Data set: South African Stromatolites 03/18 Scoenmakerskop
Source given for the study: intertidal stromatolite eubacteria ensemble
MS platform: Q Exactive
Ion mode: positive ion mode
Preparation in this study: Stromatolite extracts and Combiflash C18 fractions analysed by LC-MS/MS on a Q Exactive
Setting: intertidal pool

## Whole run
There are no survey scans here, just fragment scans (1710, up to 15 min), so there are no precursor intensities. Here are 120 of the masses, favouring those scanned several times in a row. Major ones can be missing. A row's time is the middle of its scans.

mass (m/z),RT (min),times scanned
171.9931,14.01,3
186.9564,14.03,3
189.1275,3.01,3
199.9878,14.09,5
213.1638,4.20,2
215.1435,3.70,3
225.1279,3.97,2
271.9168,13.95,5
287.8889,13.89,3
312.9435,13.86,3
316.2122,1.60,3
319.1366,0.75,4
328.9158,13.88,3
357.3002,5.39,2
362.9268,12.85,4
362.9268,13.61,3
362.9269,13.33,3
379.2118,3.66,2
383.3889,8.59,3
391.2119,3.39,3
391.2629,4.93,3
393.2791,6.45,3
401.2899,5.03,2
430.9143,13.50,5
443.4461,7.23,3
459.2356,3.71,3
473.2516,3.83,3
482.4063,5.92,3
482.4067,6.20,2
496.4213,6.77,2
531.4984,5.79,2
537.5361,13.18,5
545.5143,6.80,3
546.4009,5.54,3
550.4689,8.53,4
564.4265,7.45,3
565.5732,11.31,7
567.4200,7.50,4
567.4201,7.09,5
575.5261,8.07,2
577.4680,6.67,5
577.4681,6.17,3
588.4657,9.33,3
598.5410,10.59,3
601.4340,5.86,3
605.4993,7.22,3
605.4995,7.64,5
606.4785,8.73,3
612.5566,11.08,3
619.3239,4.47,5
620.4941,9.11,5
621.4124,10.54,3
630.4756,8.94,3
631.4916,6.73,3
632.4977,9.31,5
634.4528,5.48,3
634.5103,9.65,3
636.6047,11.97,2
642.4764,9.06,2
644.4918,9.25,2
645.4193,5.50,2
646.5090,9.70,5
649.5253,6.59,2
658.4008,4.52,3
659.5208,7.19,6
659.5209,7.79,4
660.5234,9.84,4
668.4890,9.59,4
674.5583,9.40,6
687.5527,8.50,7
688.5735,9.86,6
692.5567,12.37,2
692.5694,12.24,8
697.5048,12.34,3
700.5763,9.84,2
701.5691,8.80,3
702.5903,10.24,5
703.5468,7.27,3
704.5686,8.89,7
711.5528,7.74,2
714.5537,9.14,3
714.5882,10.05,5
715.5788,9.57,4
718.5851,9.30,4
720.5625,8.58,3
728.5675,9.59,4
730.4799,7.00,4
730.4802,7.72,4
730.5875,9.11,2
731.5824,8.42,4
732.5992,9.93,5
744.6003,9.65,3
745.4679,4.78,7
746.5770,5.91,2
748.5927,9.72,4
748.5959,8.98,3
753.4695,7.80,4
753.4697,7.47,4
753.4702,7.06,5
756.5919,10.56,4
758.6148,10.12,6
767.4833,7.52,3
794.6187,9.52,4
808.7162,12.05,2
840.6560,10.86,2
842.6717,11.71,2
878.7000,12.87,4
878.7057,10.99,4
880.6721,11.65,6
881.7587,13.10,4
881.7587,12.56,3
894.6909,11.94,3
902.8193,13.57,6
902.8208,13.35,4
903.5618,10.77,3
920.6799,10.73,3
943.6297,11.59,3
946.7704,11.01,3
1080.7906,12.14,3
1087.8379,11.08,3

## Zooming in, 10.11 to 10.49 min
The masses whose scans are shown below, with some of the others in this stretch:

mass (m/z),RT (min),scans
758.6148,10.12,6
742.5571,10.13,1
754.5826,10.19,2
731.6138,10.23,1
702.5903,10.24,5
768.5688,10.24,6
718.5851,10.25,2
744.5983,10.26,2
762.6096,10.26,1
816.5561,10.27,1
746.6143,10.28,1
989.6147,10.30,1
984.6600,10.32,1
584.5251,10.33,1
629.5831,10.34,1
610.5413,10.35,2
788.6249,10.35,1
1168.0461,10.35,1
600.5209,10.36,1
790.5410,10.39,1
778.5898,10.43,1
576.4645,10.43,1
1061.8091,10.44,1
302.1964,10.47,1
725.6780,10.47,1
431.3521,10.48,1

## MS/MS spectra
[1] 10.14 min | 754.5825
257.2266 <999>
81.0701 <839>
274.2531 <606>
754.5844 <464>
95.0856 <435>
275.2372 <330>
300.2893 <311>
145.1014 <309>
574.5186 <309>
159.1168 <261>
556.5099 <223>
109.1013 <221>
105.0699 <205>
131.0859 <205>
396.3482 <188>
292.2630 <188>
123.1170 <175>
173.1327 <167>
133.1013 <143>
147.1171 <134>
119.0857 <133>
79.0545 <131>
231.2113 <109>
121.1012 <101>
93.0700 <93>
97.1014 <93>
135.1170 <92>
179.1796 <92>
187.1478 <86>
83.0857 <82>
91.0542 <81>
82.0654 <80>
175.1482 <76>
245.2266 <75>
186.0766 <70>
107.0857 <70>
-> Probably HexCer 37:3;O3, C43H79NO9, as [M+H]+.
Peak formulas, by exact mass:
- m/z 79.0545 C6H7+
- m/z 81.0701 C6H9+
- m/z 82.0654 C5H8N+
- m/z 83.0857 C6H11+
- m/z 91.0542 C7H7+
- m/z 93.0700 C7H9+
- m/z 95.0856 C7H11+
- m/z 97.1014 C7H13+
- m/z 105.0699 C8H9+
- m/z 107.0857 C8H11+
- m/z 109.1013 C8H13+
- m/z 119.0857 C9H11+
- m/z 123.1170 C9H15+
- m/z 131.0859 C10H11+
- m/z 133.1013 C10H13+
- m/z 135.1170 C10H15+
- m/z 145.1014 C11H13+
- m/z 147.1171 C11H15+
- m/z 159.1168 C12H15+
- m/z 173.1327 C13H17+
- m/z 175.1482 C13H19+
- m/z 179.1796 C13H23+
- m/z 186.0766 C8H12NO4+
- m/z 187.1478 C14H19+
- m/z 231.2113 C17H27+
- m/z 245.2266 C18H29+
- m/z 257.2266 C19H29+
- m/z 274.2531 C19H32N+
- m/z 275.2372 C19H31O+
- m/z 292.2630 C19H34NO+
- m/z 300.2893 C18H38NO2+
- m/z 396.3482 C24H46NO3+
- m/z 556.5099 C37H66NO2+
- m/z 574.5186 C37H68NO3+
- m/z 754.5844 precursor

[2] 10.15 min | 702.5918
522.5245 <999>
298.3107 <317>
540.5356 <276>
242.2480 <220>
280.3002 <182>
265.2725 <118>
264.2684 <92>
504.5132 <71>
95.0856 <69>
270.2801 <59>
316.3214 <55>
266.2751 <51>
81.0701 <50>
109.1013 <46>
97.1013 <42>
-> A weak lead: HexCer 34:0;O2, C40H79NO8, [M+H]+.
Peak formulas, by exact mass:
- m/z 81.0701 C6H9+
- m/z 95.0856 C7H11+
- m/z 97.1013 C7H13+
- m/z 109.1013 C8H13+
- m/z 242.2480 C15H32NO+
- m/z 264.2684 C18H34N+
- m/z 270.2801 C17H36NO+
- m/z 280.3002 C19H38N+
- m/z 298.3107 C19H40NO+
- m/z 316.3214 C19H42NO2+
- m/z 504.5132 C34H66NO+
- m/z 522.5245 C34H68NO2+
- m/z 540.5356 C34H70NO3+

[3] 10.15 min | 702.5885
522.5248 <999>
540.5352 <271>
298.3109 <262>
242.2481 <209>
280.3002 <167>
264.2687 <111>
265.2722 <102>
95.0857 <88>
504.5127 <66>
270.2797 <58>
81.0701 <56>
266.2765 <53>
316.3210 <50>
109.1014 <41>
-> A weak lead: HexCer 34:0;O2, C40H79NO8, [M+H]+.
Peak formulas, by exact mass:
- m/z 81.0701 C6H9+
- m/z 95.0857 C7H11+
- m/z 109.1014 C8H13+
- m/z 242.2481 C15H32NO+
- m/z 264.2687 C18H34N+
- m/z 270.2797 C17H36NO+
- m/z 280.3002 C19H38N+
- m/z 298.3109 C19H40NO+
- m/z 316.3210 C19H42NO2+
- m/z 504.5127 C34H66NO+
- m/z 522.5248 C34H68NO2+
- m/z 540.5352 C34H70NO3+

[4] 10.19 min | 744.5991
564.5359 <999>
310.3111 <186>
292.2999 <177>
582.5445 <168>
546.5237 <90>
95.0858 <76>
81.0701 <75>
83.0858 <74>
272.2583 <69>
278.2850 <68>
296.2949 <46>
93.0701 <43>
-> Ion C42H82NO9+, likely [M+H]+ of C42H81NO9; structure open. Class: Sphingolipids.
Peak formulas, by exact mass:
- m/z 81.0701 C6H9+
- m/z 83.0858 C6H11+
- m/z 93.0701 C7H9+
- m/z 95.0858 C7H11+
- m/z 272.2583 C16H34NO2+
- m/z 278.2850 C19H36N+
- m/z 292.2999 C20H38N+
- m/z 296.2949 C19H38NO+
- m/z 310.3111 C20H40NO+
- m/z 546.5237 C36H68NO2+
- m/z 564.5359 C36H70NO3+
- m/z 582.5445 C36H72NO4+

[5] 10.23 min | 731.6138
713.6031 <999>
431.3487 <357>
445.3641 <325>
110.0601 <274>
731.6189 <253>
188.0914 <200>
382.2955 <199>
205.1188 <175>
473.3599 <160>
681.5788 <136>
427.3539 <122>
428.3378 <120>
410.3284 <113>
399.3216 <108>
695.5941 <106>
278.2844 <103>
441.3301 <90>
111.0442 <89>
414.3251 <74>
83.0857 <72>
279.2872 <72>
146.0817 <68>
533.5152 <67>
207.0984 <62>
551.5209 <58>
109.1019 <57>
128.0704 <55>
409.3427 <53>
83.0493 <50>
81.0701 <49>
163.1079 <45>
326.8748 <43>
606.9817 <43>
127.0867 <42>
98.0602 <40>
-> Tentative composition C41H83N2O8+. This ion alone may not settle the call.
Peak formulas, by exact mass:
- m/z 81.0701 C6H9+
- m/z 83.0493 C5H7O+
- m/z 83.0857 C6H11+
- m/z 98.0602 C5H8NO+
- m/z 109.1019 C8H13+
- m/z 110.0601 C6H8NO+
- m/z 111.0442 C6H7O2+
- m/z 127.0867 C6H11N2O+
- m/z 128.0704 C6H10NO2+
- m/z 146.0817 C6H12NO3+
- m/z 163.1079 C6H15N2O3+
- m/z 188.0914 C8H14NO4+
- m/z 205.1188 C8H17N2O4+
- m/z 207.0984 C7H15N2O5+
- m/z 278.2844 C19H36N+
- m/z 382.2955 C22H40NO4+
- m/z 399.3216 C22H43N2O4+
- m/z 427.3539 C24H47N2O4+
- m/z 428.3378 C24H46NO5+
- m/z 431.3487 C23H47N2O5+
- m/z 445.3641 C24H49N2O5+
- m/z 473.3599 C25H49N2O6+
- m/z 551.5209 C39H67O+
- m/z 681.5788 C40H77N2O6+
- m/z 695.5941 C41H79N2O6+
- m/z 713.6031 C41H81N2O7+
- m/z 731.6189 precursor

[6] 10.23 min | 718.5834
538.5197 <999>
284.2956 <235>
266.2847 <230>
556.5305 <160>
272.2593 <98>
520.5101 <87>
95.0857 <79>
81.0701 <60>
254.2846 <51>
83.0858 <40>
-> Ion C40H80NO9+, likely [M+H]+ of C40H79NO9; structure open. Class: Sphingolipids.
Peak formulas, by exact mass:
- m/z 81.0701 C6H9+
- m/z 83.0858 C6H11+
- m/z 95.0857 C7H11+
- m/z 254.2846 C17H36N+
- m/z 266.2847 C18H36N+
- m/z 272.2593 C16H34NO2+
- m/z 284.2956 C18H38NO+
- m/z 520.5101 C34H66NO2+
- m/z 538.5197 C34H68NO3+
- m/z 556.5305 C34H70NO4+

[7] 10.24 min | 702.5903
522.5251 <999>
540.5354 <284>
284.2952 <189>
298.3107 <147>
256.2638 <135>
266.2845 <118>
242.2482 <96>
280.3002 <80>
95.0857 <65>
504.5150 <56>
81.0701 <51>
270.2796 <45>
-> A weak lead: HexCer 34:0;O2, C40H79NO8, [M+H]+.
Peak formulas, by exact mass:
- m/z 81.0701 C6H9+
- m/z 95.0857 C7H11+
- m/z 242.2482 C15H32NO+
- m/z 256.2638 C16H34NO+
- m/z 266.2845 C18H36N+
- m/z 270.2796 C17H36NO+
- m/z 280.3002 C19H38N+
- m/z 284.2952 C18H38NO+
- m/z 298.3107 C19H40NO+
- m/z 504.5150 C34H66NO+
- m/z 522.5251 C34H68NO2+
- m/z 540.5354 C34H70NO3+

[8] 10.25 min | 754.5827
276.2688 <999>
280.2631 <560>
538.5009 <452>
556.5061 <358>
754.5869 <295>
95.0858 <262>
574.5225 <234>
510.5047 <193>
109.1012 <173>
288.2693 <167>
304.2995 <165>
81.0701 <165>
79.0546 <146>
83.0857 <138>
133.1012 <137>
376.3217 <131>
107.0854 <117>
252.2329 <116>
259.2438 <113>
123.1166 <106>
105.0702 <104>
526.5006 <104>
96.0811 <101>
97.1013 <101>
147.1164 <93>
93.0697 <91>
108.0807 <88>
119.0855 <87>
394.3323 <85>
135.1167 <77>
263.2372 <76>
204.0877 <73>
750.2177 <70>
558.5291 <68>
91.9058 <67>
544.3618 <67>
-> Ion C43H80NO9+, likely [M+H]+ of C43H79NO9; structure open.
Peak formulas, by exact mass:
- m/z 79.0546 C6H7+
- m/z 81.0701 C6H9+
- m/z 83.0857 C6H11+
- m/z 93.0697 C7H9+
- m/z 95.0858 C7H11+
- m/z 96.0811 C6H10N+
- m/z 97.1013 C7H13+
- m/z 105.0702 C8H9+
- m/z 107.0854 C8H11+
- m/z 108.0807 C7H10N+
- m/z 109.1012 C8H13+
- m/z 119.0855 C9H11+
- m/z 123.1166 C9H15+
- m/z 133.1012 C10H13+
- m/z 135.1167 C10H15+
- m/z 147.1164 C11H15+
- m/z 204.0877 C8H14NO5+
- m/z 252.2329 C16H30NO+
- m/z 263.2372 C18H31O+
- m/z 276.2688 C19H34N+
- m/z 280.2631 C18H34NO+
- m/z 288.2693 C20H34N+
- m/z 304.2995 C21H38N+
- m/z 376.3217 C24H42NO2+
- m/z 394.3323 C24H44NO3+
- m/z 510.5047 C36H64N+
- m/z 526.5006 C36H64NO+
- m/z 574.5225 C37H68NO3+
- m/z 754.5869 precursor

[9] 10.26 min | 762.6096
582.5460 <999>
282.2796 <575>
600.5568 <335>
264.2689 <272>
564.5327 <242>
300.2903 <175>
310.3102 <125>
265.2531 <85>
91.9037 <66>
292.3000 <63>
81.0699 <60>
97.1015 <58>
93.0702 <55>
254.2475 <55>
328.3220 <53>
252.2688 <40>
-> Ion C42H84NO10+, likely [M+H]+ of C42H83NO10; structure open. Class: Sphingolipids.
Peak formulas, by exact mass:
- m/z 81.0699 C6H9+
- m/z 93.0702 C7H9+
- m/z 97.1015 C7H13+
- m/z 252.2688 C17H34N+
- m/z 254.2475 C16H32NO+
- m/z 264.2689 C18H34N+
- m/z 265.2531 C18H33O+
- m/z 282.2796 C18H36NO+
- m/z 292.3000 C20H38N+
- m/z 300.2903 C18H38NO2+
- m/z 310.3102 C20H40NO+
- m/z 328.3220 C20H42NO2+
- m/z 582.5460 C36H72NO4+
- m/z 600.5568 C36H74NO5+

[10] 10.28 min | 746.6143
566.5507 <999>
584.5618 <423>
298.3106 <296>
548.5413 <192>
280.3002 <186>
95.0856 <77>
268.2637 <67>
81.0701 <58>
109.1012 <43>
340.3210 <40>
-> Probably HexCer 36:0;O3, C42H83NO9, as [M+H]+.
Peak formulas, by exact mass:
- m/z 81.0701 C6H9+
- m/z 95.0856 C7H11+
- m/z 109.1012 C8H13+
- m/z 268.2637 C17H34NO+
- m/z 280.3002 C19H38N+
- m/z 298.3106 C19H40NO+
- m/z 340.3210 C21H42NO2+
- m/z 548.5413 C36H70NO2+
- m/z 566.5507 C36H72NO3+
- m/z 584.5618 C36H74NO4+

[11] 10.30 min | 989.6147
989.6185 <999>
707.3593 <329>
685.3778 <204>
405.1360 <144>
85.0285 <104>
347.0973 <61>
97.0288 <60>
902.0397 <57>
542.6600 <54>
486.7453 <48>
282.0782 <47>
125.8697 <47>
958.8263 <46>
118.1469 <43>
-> Fragments with one fitting formula: 97.0288 C5H5O2+, 85.0285 C4H5O2+.

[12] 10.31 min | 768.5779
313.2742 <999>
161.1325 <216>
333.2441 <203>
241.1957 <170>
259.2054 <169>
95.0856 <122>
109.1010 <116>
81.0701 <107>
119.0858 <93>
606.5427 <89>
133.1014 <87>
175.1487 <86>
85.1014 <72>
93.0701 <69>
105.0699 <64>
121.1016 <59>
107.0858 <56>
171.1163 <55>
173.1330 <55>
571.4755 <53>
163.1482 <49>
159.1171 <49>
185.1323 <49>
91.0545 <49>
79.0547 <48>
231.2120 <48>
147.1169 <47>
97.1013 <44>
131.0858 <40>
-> Fragments with one fitting formula: 173.1330 C13H17+, 171.1163 C13H15+, 161.1325 C12H17+, 133.1014 C10H13+, 119.0858 C9H11+, 109.1010 C8H13+, 107.0858 C8H11+, 105.0699 C8H9+, 95.0856 C7H11+, 93.0701 C7H9+, 85.1014 C6H13+, 81.0701 C6H9+.

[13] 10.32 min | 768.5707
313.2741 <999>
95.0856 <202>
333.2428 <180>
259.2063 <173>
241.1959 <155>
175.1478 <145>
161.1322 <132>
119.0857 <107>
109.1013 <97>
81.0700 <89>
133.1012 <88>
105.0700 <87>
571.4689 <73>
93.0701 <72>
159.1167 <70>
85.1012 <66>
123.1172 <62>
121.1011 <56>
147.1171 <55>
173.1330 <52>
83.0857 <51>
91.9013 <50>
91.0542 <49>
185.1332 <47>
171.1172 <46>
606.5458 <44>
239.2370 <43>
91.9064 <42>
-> Fragments with one fitting formula: 173.1330 C13H17+, 161.1322 C12H17+, 159.1167 C12H15+, 147.1171 C11H15+, 133.1012 C10H13+, 123.1172 C9H15+, 119.0857 C9H11+, 109.1013 C8H13+, 105.0700 C8H9+, 95.0856 C7H11+, 93.0701 C7H9+, 85.1012 C6H13+, 83.0857 C6H11+, 81.0700 C6H9+.

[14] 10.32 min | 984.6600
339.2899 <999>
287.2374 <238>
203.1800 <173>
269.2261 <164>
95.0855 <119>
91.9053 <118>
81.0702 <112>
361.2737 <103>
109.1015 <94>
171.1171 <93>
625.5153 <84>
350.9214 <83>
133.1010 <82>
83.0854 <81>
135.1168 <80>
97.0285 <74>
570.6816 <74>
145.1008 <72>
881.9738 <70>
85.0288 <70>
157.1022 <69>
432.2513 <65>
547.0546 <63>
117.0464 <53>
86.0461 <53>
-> The fragments point to digalactosyldiacylglycerol: DGDG 18:1_20:4, C53H90O15, [M+NH4]+.
Peak formulas, by exact mass:
- m/z 81.0702 C6H9+
- m/z 83.0854 C6H11+
- m/z 85.0288 C4H5O2+
- m/z 95.0855 C7H11+
- m/z 97.0285 C5H5O2+
- m/z 109.1015 C8H13+
- m/z 133.1010 C10H13+
- m/z 135.1168 C10H15+
- m/z 145.1008 C11H13+
- m/z 157.1022 C12H13+
- m/z 171.1171 C13H15+
- m/z 203.1800 C15H23+
- m/z 269.2261 C20H29+
- m/z 287.2374 C20H31O+
- m/z 339.2899 C21H39O3+
- m/z 361.2737 C23H37O3+

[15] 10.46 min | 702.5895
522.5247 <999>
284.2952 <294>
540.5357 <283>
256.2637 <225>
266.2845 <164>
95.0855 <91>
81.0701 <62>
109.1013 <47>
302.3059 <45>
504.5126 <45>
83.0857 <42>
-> A weak lead: HexCer 34:0;O2, C40H79NO8, [M+H]+.
Peak formulas, by exact mass:
- m/z 81.0701 C6H9+
- m/z 83.0857 C6H11+
- m/z 95.0855 C7H11+
- m/z 109.1013 C8H13+
- m/z 256.2637 C16H34NO+
- m/z 266.2845 C18H36N+
- m/z 284.2952 C18H38NO+
- m/z 302.3059 C18H40NO2+
- m/z 504.5126 C34H66NO+
- m/z 522.5247 C34H68NO2+
- m/z 540.5357 C34H70NO3+

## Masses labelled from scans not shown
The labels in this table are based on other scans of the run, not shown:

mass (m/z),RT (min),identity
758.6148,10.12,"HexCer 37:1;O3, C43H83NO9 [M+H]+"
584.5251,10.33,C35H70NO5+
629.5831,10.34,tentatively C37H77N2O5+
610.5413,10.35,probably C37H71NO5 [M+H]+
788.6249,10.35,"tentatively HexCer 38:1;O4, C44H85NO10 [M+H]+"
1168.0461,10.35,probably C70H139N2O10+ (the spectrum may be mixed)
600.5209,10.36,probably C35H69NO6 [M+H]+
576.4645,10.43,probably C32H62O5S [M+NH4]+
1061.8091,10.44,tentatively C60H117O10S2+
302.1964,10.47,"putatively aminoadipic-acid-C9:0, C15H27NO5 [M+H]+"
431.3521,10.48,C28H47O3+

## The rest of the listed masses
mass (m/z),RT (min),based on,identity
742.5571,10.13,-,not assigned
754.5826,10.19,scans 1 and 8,"likely HexCer 37:3;O3, C43H79NO9 [M+H]+"
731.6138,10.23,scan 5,tentatively C41H83N2O8+
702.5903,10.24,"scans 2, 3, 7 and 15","tentatively HexCer 34:0;O2, C40H79NO8 [M+H]+"
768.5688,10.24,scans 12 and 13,not assigned
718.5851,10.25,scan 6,probably C40H79NO9 [M+H]+
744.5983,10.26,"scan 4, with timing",probably [M+H-H2O]+ of the molecule that gives 762.6096 (C42H83NO10)
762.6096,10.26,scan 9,probably C42H83NO10 [M+H]+
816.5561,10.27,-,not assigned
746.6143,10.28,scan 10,"likely HexCer 36:0;O3, C42H83NO9 [M+H]+"
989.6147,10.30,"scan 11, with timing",probably [M+Na]+ of the molecule that gives 984.6600 (DGDG 18:1_20:4)
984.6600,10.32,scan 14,"DGDG 18:1_20:4, C53H90O15 [M+NH4]+"
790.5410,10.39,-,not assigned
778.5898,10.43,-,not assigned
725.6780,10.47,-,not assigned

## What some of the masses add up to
- At 10.26 min, 2 masses probably come from one molecule, C42H83NO10: 762.6096 [M+H]+ and 744.5983 [M+H-H2O]+.
- At 10.32 min, 2 masses probably come from one molecule, DGDG 18:1_20:4 (C53H90O15): 984.6600 [M+NH4]+ and 989.6147 [M+Na]+.